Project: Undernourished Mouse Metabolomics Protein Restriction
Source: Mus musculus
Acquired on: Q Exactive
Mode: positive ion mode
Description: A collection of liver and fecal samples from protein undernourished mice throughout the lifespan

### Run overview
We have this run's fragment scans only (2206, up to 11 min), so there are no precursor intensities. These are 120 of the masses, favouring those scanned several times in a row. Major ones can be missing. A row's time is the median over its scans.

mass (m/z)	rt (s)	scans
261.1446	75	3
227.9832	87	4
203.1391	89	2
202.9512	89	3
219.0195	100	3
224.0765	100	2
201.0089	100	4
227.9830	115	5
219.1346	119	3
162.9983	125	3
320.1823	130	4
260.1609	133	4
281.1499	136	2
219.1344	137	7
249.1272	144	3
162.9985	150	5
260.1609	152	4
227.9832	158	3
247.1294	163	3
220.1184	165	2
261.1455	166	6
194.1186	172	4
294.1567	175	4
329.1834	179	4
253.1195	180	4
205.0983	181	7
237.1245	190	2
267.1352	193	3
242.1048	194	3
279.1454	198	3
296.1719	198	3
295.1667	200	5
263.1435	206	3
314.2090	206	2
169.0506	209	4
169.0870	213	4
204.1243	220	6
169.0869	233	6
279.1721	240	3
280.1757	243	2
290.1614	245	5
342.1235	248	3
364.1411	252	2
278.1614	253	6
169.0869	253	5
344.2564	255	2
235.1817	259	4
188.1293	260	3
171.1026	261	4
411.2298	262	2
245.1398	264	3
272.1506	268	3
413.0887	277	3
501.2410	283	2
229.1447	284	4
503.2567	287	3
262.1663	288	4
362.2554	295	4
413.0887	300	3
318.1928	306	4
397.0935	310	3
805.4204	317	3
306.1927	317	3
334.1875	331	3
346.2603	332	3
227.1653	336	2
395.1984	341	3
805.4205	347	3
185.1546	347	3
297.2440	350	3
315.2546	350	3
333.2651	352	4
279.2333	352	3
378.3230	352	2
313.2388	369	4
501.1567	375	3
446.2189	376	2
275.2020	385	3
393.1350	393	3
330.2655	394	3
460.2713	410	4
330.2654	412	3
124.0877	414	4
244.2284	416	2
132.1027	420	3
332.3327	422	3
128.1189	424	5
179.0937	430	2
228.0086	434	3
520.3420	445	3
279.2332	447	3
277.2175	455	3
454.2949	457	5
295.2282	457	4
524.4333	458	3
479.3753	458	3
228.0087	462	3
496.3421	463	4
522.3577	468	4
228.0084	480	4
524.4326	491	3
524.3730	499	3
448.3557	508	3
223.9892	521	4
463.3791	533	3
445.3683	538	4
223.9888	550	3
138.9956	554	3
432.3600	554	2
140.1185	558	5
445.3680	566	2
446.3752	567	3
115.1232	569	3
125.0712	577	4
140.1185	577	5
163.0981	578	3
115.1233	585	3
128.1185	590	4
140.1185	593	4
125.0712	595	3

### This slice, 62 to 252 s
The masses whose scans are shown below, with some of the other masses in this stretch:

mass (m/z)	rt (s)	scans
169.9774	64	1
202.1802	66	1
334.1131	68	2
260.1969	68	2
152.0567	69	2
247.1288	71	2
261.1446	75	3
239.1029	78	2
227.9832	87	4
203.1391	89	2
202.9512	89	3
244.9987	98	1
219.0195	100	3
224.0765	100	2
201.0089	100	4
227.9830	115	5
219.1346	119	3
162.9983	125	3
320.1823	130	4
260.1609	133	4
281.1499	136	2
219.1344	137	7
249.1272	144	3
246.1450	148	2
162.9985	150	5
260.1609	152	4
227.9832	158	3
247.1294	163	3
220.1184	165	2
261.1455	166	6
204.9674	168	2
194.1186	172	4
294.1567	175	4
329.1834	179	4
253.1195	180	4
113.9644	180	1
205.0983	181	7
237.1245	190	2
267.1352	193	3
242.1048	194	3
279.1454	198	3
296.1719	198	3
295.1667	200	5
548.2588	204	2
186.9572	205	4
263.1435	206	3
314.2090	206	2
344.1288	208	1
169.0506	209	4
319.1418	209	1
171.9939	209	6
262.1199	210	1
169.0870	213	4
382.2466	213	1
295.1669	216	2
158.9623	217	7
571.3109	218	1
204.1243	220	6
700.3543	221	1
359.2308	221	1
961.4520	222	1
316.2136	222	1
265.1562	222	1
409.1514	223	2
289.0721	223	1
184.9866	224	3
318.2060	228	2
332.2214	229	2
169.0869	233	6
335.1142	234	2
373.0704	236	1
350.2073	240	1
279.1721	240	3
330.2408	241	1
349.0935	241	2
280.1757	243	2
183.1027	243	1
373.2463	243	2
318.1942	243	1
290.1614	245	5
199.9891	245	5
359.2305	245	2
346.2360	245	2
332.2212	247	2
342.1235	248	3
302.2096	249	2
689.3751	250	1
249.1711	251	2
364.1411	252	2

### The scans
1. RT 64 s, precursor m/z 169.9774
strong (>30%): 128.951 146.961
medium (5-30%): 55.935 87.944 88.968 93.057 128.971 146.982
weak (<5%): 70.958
Reads as inorganic or metal-containing ion.

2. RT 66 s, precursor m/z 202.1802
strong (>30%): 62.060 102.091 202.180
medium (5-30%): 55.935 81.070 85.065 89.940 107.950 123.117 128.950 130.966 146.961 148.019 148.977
Tentatively 4-Hydroxy-1-(2-hydroxyethyl)-2,2,6,6-tetramethylpiperidine, CC1(C)CC(O)CC(C)(C)N1CCO (C11H23NO2, [M+H]+).
Chance of each structure for C11H23NO2 [M+H]+:
4-Hydroxy-1-(2-hydroxyethyl)-2,2,6,6-tetramethylpiperidine, CC1(C)CC(O)CC(C)(C)N1CCO (63%)
none of these (37%)
Annotated peaks:
202.180 C11H24NO2+ (precursor)
123.117 C9H15+
102.091 C5H12NO+ (C6H12O lost)
85.065 C5H9O+ (C6H15NO lost)
81.070 C6H9+
62.060 C2H8NO+ (C9H16O lost)

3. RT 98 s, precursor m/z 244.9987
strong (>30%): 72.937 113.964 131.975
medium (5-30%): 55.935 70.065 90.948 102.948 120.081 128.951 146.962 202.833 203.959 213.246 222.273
Reads as inorganic or metal-containing ion.

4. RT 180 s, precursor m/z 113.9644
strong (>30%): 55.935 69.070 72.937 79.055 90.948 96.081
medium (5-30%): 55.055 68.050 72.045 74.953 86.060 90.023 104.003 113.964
Likely iron adduct ion: FeC2H4NO+.

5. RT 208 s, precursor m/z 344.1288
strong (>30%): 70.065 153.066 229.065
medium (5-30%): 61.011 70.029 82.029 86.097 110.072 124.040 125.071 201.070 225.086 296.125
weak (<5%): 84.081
Candidate ion formulas, none certain: C14H22N3O5S+ 0.28. Mass differences fit CH4S to 296.125. Fragments with one fitting formula: 86.097 C5H12N+, 82.029 C4H4NO+, 70.065 C4H8N+, 70.029 C3H4NO+.

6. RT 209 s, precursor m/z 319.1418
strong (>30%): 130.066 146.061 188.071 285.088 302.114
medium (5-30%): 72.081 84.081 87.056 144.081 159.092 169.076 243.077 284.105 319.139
Likely Asn-Trp, NC(=O)CC(N)C(=O)NC(Cc1c[nH]c2ccccc12)C(=O)O or a close isomer (C15H18N4O4, [M+H]+).
Annotated peaks:
319.139 C15H19N4O4+ (precursor)
302.114 C15H16N3O4+ (NH3 lost)
284.105 C15H14N3O3+ (H2O + NH3 lost)
243.077 C13H11N2O3+ (C2H8N2O lost)
188.071 C11H10NO2+ (C4H9N3O2 lost)
169.076 C11H9N2+ (C4H10N2O4 lost)
159.092 C10H11N2+ (C5H8N2O4 lost)
146.061 C9H8NO+ (C6H11N3O3 lost)
144.081 C10H10N+ (C5H9N3O4 lost)
130.066 C9H8N+ (C6H11N3O4 lost)
87.056 C3H7N2O+
84.081 C5H10N+
72.081 C4H10N+

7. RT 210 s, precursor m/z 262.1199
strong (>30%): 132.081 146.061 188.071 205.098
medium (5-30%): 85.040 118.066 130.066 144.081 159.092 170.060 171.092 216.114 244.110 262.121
Tentatively Glycyl-tryptophan, NCC(=O)NC(Cc1c[nH]c2ccccc12)C(=O)O or a related isomer (C13H15N3O3, [M+H]+). Likely class: Carboxylic acids and derivatives.
Annotated peaks:
262.121 C13H16N3O3+ (precursor)
244.110 C13H14N3O2+ (H2O lost)
216.114 C12H14N3O+ (CH2O2 lost)
205.098 C11H13N2O2+ (C2H3NO lost)
188.071 C11H10NO2+ (C2H6N2O lost)
171.092 C11H11N2+ (C2H5NO3 lost)
170.060 C11H8NO+ (C2H8N2O2 lost)
159.092 C10H11N2+ (C3H5NO3 lost)
146.061 C9H8NO+ (C4H8N2O2 lost)
144.081 C10H10N+ (C3H6N2O3 lost)
132.081 C9H10N+ (C4H6N2O3 lost)
130.066 C9H8N+ (C4H8N2O3 lost)
118.066 C8H8N+ (C5H8N2O3 lost)
85.040 C3H5N2O+ (C10H11NO2 lost)

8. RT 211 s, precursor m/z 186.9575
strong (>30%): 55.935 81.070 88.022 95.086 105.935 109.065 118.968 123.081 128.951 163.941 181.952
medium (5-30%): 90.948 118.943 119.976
Reads as inorganic or metal-containing ion.

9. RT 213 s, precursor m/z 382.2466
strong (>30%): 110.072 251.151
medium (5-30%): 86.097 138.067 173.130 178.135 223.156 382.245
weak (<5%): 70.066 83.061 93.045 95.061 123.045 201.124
Ion C18H32N5O4+, likely [M+H]+ of C18H31N5O4; structure open. Likely class: Polypeptides.
Chance of each structure for C18H31N5O4 [M+H]+:
CC(C)CC(N)C(=O)NC(Cc1cnc[nH]1)C(=O)NC(CC(C)C)C(=O)O (15%)
CCC(C)C(NC(=O)C(Cc1cnc[nH]1)NC(=O)C(N)CC(C)C)C(=O)O (9%)
CCC(C)C(N)C(=O)NC(Cc1cnc[nH]1)C(=O)NC(CC(C)C)C(=O)O (5%)
CCC(C)C(N)C(=O)NC(Cc1cnc[nH]1)C(=O)NC(C(=O)O)C(C)CC (4%)
none of these (67%)
Annotated peaks:
382.245 C18H32N5O4+ (precursor)
251.151 C12H19N4O2+ (C6H13NO2 lost)
223.156 C11H19N4O+ (C7H13NO3 lost)
201.124 C9H17N2O3+ (C9H15N3O lost)
178.135 C10H16N3+
173.130 C8H17N2O2+
138.067 C6H8N3O+
110.072 C5H8N3+
95.061 C5H7N2+
93.045 C5H5N2+
86.097 C5H12N+
83.061 C4H7N2+

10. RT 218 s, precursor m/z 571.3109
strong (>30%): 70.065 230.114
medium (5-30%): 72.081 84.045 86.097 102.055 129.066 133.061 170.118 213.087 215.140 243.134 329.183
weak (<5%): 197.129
Candidate ion formulas, none certain: C25H43N6O9+ 0.10. Fragments with one fitting formula: 129.066 C5H9N2O2+, 102.055 C4H8NO2+, 86.097 C5H12N+, 84.045 C4H6NO+, 72.081 C4H10N+, 70.065 C4H8N+.

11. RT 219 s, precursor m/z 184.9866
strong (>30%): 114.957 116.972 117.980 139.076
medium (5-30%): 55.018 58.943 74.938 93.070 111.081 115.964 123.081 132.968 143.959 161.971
Reads as inorganic or metal-containing ion.

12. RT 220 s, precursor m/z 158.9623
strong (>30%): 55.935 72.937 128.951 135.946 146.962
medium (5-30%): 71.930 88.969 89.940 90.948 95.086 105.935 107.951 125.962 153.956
Reads as salt cluster ion.

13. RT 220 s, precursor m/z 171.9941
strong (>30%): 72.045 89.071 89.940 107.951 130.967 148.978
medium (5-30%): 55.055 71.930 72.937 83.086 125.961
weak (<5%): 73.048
Reads as inorganic or metal-containing ion.

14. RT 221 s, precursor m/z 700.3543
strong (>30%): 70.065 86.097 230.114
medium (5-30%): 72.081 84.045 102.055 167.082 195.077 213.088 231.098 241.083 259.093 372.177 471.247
Tentatively CCC(C)C(NC(=O)C(CCC(=O)O)NC(=O)C(N)CCC(=O)O)C(=O)NC(C(=O)N1CCCC1C(=O)NC(CC(N)=O)C(=O)O)C(C)C or a related isomer (C30H49N7O12, [M+H]+). Likely class: Carboxylic acids and derivatives.
Annotated peaks:
259.093 C10H15N2O6+
231.098 C9H15N2O5+
230.114 C9H16N3O4+
213.088 C9H13N2O4+
195.077 C9H11N2O3+
167.082 C8H11N2O2+
102.055 C4H8NO2+
86.097 C5H12N+
84.045 C4H6NO+
72.081 C4H10N+
70.065 C4H8N+

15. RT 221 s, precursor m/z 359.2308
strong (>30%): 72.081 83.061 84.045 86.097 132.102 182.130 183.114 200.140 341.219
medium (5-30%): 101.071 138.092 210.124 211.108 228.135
Tentatively Gln-Val-Leu, CC(C)CC(NC(=O)C(NC(=O)C(N)CCC(N)=O)C(C)C)C(=O)O or a related isomer (C16H30N4O5, [M+H]+).
Chance of each structure for C16H30N4O5 [M+H]+:
Gln-Val-Leu, CC(C)CC(NC(=O)C(NC(=O)C(N)CCC(N)=O)C(C)C)C(=O)O (33%)
Gln-Val-Ile, CCC(C)C(NC(=O)C(NC(=O)C(N)CCC(N)=O)C(C)C)C(=O)O (12%)
none of these (55%)
Annotated peaks:
341.219 C16H29N4O4+ (H2O lost)
228.135 C10H18N3O3+ (C6H13NO2 lost)
211.108 C10H15N2O3+ (C6H16N2O2 lost)
210.124 C10H16N3O2+ (C6H15NO3 lost)
200.140 C9H18N3O2+ (C7H13NO3 lost)
183.114 C9H15N2O2+ (C7H16N2O3 lost)
182.130 C9H16N3O+ (C7H15NO4 lost)
138.092 C8H12NO+
132.102 C6H14NO2+
101.071 C4H9N2O+
86.097 C5H12N+
84.045 C4H6NO+
83.061 C4H7N2+
72.081 C4H10N+

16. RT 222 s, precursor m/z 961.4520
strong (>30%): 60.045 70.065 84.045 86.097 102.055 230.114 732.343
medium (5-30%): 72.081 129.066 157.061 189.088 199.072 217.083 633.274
Tentatively CCC(C)C(NC(=O)C(CCC(=O)O)NC(=O)C(CCC(=O)O)NC(=O)C(CO)NC(=O)C(CO)NC(=O)C(N)CO)C(=O)NC(C(=O)N1CCCC1C(=O)NC(CC(N)=O)C(=O)O)C(C)C or a related isomer (C39H64N10O18, [M+H]+). Likely class: Carboxylic acids and derivatives.
Chance of each structure for C39H64N10O18 [M+H]+:
CCC(C)C(NC(=O)C(CCC(=O)O)NC(=O)C(CCC(=O)O)NC(=O)C(CO)NC(=O)C(CO)NC(=O)C(N)CO)C(=O)NC(C(=O)N1CCCC1C(=O)NC(CC(N)=O)C(=O)O)C(C)C (12%)
CC(C)CC(NC(=O)C(CCC(=O)O)NC(=O)C(CCC(=O)O)NC(=O)C(CO)NC(=O)C(CO)NC(=O)C(N)CO)C(=O)NC(C(=O)N1CCCC1C(=O)NC(CC(N)=O)C(=O)O)C(C)C (in silico) (3%)
none of these (85%)
Annotated peaks:
230.114 C9H16N3O4+
199.072 C8H11N2O4+
189.088 C7H13N2O4+
157.061 C6H9N2O3+
129.066 C5H9N2O2+
102.055 C4H8NO2+
86.097 C5H12N+
84.045 C4H6NO+
72.081 C4H10N+
70.065 C4H8N+
60.045 C2H6NO+

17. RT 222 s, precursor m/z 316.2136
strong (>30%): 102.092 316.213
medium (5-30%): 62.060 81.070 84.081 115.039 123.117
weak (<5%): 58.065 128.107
Ion C16H30NO5+, likely [M+H]+ of C16H29NO5; structure open.
Chance of each structure for C16H29NO5 [M+H]+:
COC(=O)CCC(=O)OCCN1C(C)(C)CC(O)CC1(C)C (11%)
CC1(C)CC(OC(=O)CCCC(=O)O)CC(C)(C)N1CCO (in silico) (3%)
COC(=O)CCC(=O)OC1CC(C)(C)N(CCO)C(C)(C)C1 (in silico) (3%)
none of these (83%)
Annotated peaks:
316.213 C16H30NO5+ (precursor)
128.107 C7H14NO+ (C9H16O4 lost)
123.117 C9H15+ (C7H15NO5 lost)
115.039 C5H7O3+
102.092 C5H12NO+
84.081 C5H10N+
81.070 C6H9+
62.060 C2H8NO+

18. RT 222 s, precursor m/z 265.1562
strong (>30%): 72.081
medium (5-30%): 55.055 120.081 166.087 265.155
Likely Valylphenylalanine, CC(C)C(N)C(=O)NC(Cc1ccccc1)C(=O)O or a close isomer (C14H20N2O3, [M+H]+).
Annotated peaks:
265.155 C14H21N2O3+ (precursor)
166.087 C9H12NO2+ (C5H9NO lost)
120.081 C8H10N+ (C6H11NO3 lost)
72.081 C4H10N+ (C10H11NO3 lost)
55.055 C4H7+

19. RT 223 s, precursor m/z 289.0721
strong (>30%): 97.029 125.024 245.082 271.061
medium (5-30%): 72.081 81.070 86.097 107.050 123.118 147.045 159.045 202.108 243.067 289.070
Ion C15H13O6+, likely [M+H]+ of C15H12O6; structure open.
Annotated peaks:
289.070 C15H13O6+ (precursor)
271.061 C15H11O5+ (H2O lost)
245.082 C14H13O4+ (CO2 lost)
243.067 C14H11O4+ (CH2O2 lost)
159.045 C10H7O2+ (C5H6O4 lost)
147.045 C9H7O2+ (C6H6O4 lost)
125.024 C6H5O3+ (C9H8O3 lost)
107.050 C7H7O+ (C8H6O5 lost)
97.029 C5H5O2+ (C10H8O4 lost)

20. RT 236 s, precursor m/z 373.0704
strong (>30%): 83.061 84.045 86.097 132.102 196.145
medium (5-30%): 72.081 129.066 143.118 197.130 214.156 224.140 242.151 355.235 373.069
Fragments with one fitting formula: 129.066 C5H9N2O2+, 86.097 C5H12N+, 84.045 C4H6NO+, 83.061 C4H7N2+, 72.081 C4H10N+.

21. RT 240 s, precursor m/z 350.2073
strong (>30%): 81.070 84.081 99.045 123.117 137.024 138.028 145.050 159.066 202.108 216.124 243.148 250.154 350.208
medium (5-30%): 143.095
Ion formula probably C18H28N3O4+. This scan alone may not settle the call.
Chance of each structure for C18H27N3O4 [M+H]+:
Ile-Ala-Phe, CCC(C)C(N)C(=O)NC(C)C(=O)NC(Cc1ccccc1)C(=O)O (38%)
Leu-Ala-Phe, CC(C)CC(N)C(=O)NC(C)C(=O)NC(Cc1ccccc1)C(=O)O (3%)
none of these (59%)
Annotated peaks:
350.208 C18H28N3O4+ (precursor)
216.124 C10H18NO4+ (C8H10N2 lost)
202.108 C9H16NO4+ (C9H12N2 lost)
159.066 C7H11O4+ (C11H17N3 lost)
145.050 C6H9O4+
137.024 C7H5O3+
123.117 C9H15+
99.045 C5H7O2+
84.081 C5H10N+
81.070 C6H9+

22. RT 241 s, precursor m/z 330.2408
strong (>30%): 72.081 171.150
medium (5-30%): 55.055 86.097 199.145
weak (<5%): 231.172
Ion C16H32N3O4+, likely [M+H]+ of C16H31N3O4; structure open.
Chance of each structure for C16H31N3O4 [M+H]+:
Val-Val-Leu, CC(C)CC(NC(=O)C(NC(=O)C(N)C(C)C)C(C)C)C(=O)O (29%)
Val-Val-Ile, CCC(C)C(NC(=O)C(NC(=O)C(N)C(C)C)C(C)C)C(=O)O (18%)
none of these (53%)
Annotated peaks:
199.145 C10H19N2O2+ (C6H13NO2 lost)
171.150 C9H19N2O+ (C7H13NO3 lost)
86.097 C5H12N+
72.081 C4H10N+
55.055 C4H7+

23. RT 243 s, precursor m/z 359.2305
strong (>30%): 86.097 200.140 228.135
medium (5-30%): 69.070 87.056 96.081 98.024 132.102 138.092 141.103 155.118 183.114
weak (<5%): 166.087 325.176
Tentatively Asn-Leu-Ile, CCC(C)C(NC(=O)C(CC(C)C)NC(=O)C(N)CC(N)=O)C(=O)O or a related isomer (C16H30N4O5, [M+H]+).
Annotated peaks:
228.135 C10H18N3O3+ (C6H13NO2 lost)
200.140 C9H18N3O2+ (C7H13NO3 lost)
183.114 C9H15N2O2+ (C7H16N2O3 lost)
155.118 C8H15N2O+
141.103 C7H13N2O+
138.092 C8H12NO+
132.102 C6H14NO2+
98.024 C4H4NO2+
96.081 C6H10N+
87.056 C3H7N2O+
86.097 C5H12N+
69.070 C5H9+

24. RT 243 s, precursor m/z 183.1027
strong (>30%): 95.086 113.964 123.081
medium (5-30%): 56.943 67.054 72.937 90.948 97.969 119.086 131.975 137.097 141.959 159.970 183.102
Ion C10H15O3+, likely [M+H]+ of C10H14O3; structure open. Some main peaks are unassigned, so the spectrum may be mixed.

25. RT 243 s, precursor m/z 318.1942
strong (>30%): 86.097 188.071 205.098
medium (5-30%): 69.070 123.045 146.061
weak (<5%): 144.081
Fragments with one fitting formula: 86.097 C5H12N+, 69.070 C5H9+.

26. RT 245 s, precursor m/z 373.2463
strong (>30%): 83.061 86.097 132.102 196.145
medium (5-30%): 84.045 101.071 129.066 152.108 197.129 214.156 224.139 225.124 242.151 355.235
Ion C17H33N4O5+, likely [M+H]+ of C17H32N4O5; structure open.
Chance of each structure for C17H32N4O5 [M+H]+:
Gln-Ile-Leu, CCC(C)C(NC(=O)C(N)CCC(N)=O)C(=O)NC(CC(C)C)C(=O)O (8%)
Gln-Leu-Ile, CCC(C)C(NC(=O)C(CC(C)C)NC(=O)C(N)CCC(N)=O)C(=O)O (5%)
Gln-Leu-Leu, CC(C)CC(NC(=O)C(CC(C)C)NC(=O)C(N)CCC(N)=O)C(=O)O (5%)
none of these (82%)
Annotated peaks:
355.235 C17H31N4O4+ (H2O lost)
242.151 C11H20N3O3+ (C6H13NO2 lost)
225.124 C11H17N2O3+ (C6H16N2O2 lost)
224.139 C11H18N3O2+ (C6H15NO3 lost)
214.156 C10H20N3O2+ (C7H13NO3 lost)
197.129 C10H17N2O2+ (C7H16N2O3 lost)
196.145 C10H18N3O+ (C7H15NO4 lost)
152.108 C9H14NO+
132.102 C6H14NO2+
129.066 C5H9N2O2+
101.071 C4H9N2O+
86.097 C5H12N+
84.045 C4H6NO+
83.061 C4H7N2+

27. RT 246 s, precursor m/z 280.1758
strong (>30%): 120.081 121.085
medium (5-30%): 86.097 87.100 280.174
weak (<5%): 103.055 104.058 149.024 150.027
Tentatively H-Ile-Phe, CCC(C)C(N)C(=O)NC(Cc1ccccc1)C(=O)O or a related isomer (C15H22N2O3, [M+H]+). Likely class: Carboxylic acids and derivatives. What was isolated is the M+1 isotope of that ion.

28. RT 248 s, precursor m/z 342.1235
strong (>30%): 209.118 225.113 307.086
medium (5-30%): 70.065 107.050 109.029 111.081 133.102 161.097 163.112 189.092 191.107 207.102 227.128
Ion formula probably C12H24NO8S+. Some main peaks are unassigned, so the spectrum may be mixed.

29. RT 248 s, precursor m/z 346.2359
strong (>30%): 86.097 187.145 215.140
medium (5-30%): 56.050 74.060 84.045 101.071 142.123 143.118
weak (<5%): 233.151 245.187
Ion C16H32N3O5+, likely [M+H]+ of C16H31N3O5; structure open. Likely class: Polypeptides.
Chance of each structure for C16H31N3O5 [M+H]+:
Thr-Ile-Ile, CCC(C)C(NC(=O)C(NC(=O)C(N)C(C)O)C(C)CC)C(=O)O (13%)
Thr-Ile-Leu, CCC(C)C(NC(=O)C(N)C(C)O)C(=O)NC(CC(C)C)C(=O)O (7%)
Thr-Leu-Ile, CCC(C)C(NC(=O)C(CC(C)C)NC(=O)C(N)C(C)O)C(=O)O (5%)
none of these (75%)
Annotated peaks:
215.140 C10H19N2O3+ (C6H13NO2 lost)
187.145 C9H19N2O2+ (C7H13NO3 lost)
143.118 C7H15N2O+
142.123 C8H16NO+
101.071 C4H9N2O+
86.097 C5H12N+
84.045 C4H6NO+
74.060 C3H8NO+
56.050 C3H6N+

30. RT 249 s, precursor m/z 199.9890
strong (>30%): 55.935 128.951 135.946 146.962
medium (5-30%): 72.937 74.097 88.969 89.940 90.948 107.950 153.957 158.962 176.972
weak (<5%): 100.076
Reads as inorganic or metal-containing ion.

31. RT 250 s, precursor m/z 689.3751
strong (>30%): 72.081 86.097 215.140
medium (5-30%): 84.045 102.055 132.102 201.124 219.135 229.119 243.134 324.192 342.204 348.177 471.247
Ion C30H53N6O12+, likely [M+H]+ of C30H52N6O12; structure open. Likely class: Carboxylic acids and derivatives.
Annotated peaks:
342.204 C16H28N3O5+
324.192 C16H26N3O4+
243.134 C11H19N2O4+
229.119 C10H17N2O4+
215.140 C10H19N2O3+
201.124 C9H17N2O3+
132.102 C6H14NO2+
102.055 C4H8NO2+
86.097 C5H12N+
84.045 C4H6NO+
72.081 C4H10N+

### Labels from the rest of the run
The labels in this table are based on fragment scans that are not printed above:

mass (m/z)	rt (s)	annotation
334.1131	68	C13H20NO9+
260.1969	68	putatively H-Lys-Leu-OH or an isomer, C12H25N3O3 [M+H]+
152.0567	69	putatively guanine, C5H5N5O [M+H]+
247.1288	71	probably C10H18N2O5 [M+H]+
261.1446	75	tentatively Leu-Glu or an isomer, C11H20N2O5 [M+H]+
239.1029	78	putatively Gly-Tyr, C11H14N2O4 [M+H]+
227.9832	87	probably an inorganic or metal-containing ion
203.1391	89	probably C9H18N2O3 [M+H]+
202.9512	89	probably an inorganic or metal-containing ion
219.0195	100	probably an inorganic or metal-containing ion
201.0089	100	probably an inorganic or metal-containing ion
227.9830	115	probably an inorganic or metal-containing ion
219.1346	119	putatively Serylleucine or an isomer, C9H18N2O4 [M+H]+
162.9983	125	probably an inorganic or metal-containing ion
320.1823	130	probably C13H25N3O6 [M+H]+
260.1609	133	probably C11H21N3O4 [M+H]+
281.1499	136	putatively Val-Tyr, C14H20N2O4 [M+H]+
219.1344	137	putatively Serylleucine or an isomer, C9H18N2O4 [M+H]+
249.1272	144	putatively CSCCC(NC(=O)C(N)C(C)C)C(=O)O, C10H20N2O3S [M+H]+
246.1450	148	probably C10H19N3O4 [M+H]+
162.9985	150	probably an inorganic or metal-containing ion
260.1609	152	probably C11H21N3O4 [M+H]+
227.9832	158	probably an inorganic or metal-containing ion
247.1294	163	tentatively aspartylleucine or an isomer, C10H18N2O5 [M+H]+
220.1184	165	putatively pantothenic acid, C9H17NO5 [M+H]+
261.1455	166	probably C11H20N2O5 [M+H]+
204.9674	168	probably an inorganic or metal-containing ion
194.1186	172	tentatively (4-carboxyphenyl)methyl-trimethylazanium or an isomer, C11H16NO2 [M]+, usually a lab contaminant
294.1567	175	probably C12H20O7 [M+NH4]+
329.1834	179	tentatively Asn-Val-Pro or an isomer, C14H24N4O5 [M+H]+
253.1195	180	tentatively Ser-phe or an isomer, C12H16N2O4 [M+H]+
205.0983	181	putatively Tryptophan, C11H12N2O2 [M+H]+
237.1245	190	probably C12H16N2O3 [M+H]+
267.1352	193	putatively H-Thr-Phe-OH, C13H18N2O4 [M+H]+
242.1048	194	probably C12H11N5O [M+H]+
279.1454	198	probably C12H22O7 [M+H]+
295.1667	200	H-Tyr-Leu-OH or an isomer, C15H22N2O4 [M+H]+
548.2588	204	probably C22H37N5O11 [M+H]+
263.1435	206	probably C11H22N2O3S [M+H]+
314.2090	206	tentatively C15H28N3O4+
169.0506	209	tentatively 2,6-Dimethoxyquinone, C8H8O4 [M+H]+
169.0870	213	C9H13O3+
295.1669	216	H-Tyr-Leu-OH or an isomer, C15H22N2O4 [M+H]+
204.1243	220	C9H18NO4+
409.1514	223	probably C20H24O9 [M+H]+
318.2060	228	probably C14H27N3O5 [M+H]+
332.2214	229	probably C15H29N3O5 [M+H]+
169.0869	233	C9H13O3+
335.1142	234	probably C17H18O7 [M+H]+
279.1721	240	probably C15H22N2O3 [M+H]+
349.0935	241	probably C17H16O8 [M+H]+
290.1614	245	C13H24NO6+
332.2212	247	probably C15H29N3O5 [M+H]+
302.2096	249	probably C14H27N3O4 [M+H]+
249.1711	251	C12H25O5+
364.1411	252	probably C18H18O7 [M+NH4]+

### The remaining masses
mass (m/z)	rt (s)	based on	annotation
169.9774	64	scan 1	probably an inorganic or metal-containing ion
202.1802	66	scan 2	tentatively 4-Hydroxy-1-(2-hydroxyethyl)-2,2,6,6-tetramethylpiperidine, C11H23NO2 [M+H]+, usually a lab contaminant
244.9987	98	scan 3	probably an inorganic or metal-containing ion
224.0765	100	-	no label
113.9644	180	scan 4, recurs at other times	probably an iron adduct ion (perhaps background, or a peak's tail)
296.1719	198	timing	probably [M+NH4]+ of the molecule that gives 279.1454 (C12H22O7)
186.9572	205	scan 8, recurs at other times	probably an inorganic or metal-containing ion (perhaps background, or a peak's tail)
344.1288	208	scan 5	no label
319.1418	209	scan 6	likely Asn-Trp or an isomer, C15H18N4O4 [M+H]+
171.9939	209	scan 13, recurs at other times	probably an inorganic or metal-containing ion (perhaps background, or a peak's tail)
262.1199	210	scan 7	tentatively Glycyl-tryptophan or an isomer, C13H15N3O3 [M+H]+
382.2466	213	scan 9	probably C18H31N5O4 [M+H]+
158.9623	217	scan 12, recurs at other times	probably a salt cluster ion (perhaps background, or a peak's tail)
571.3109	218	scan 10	no label
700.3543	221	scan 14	tentatively CCC(C)C(NC(=O)C(CCC(=O)O)NC(=O)C(N)CCC(=O)O)C(=O)NC(C(=O)N1CCCC1C(=O)NC(CC(N)=O)C(=O)O)C(C)C or an isomer, C30H49N7O12 [M+H]+
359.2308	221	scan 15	tentatively Gln-Val-Leu or an isomer, C16H30N4O5 [M+H]+
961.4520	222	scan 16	tentatively CCC(C)C(NC(=O)C(CCC(=O)O)NC(=O)C(CCC(=O)O)NC(=O)C(CO)NC(=O)C(CO)NC(=O)C(N)CO)C(=O)NC(C(=O)N1CCCC1C(=O)NC(CC(N)=O)C(=O)O)C(C)C or an isomer, C39H64N10O18 [M+H]+
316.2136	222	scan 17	probably C16H29NO5 [M+H]+
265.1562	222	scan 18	likely Valylphenylalanine or an isomer, C14H20N2O3 [M+H]+
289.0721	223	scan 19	probably C15H12O6 [M+H]+
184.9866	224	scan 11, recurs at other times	probably an inorganic or metal-containing ion (perhaps background, or a peak's tail)
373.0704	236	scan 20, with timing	probably [M+K]+ of the molecule that gives 335.1142 (C17H18O7)
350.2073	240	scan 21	tentatively C18H28N3O4+
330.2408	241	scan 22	probably C16H31N3O4 [M+H]+
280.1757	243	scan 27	perhaps an isotope peak of C15H23N2O3+
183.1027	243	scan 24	probably C10H14O3 [M+H]+ (the spectrum may be mixed)
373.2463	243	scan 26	probably C17H32N4O5 [M+H]+
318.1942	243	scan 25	no label
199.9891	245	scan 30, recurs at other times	probably an inorganic or metal-containing ion (perhaps background, or a peak's tail)
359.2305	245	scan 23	tentatively Asn-Leu-Ile or an isomer, C16H30N4O5 [M+H]+
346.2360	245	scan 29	probably C16H31N3O5 [M+H]+
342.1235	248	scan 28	tentatively C12H24NO8S+ (the spectrum may be mixed)
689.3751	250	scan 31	probably C30H52N6O12 [M+H]+

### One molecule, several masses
- At 198 s, 2 masses probably come from one molecule, C12H22O7: 279.1454 [M+H]+ and 296.1719 [M+NH4]+.
- At 234 s, 2 masses probably come from one molecule, C17H18O7: 335.1142 [M+H]+ and 373.0704 [M+K]+.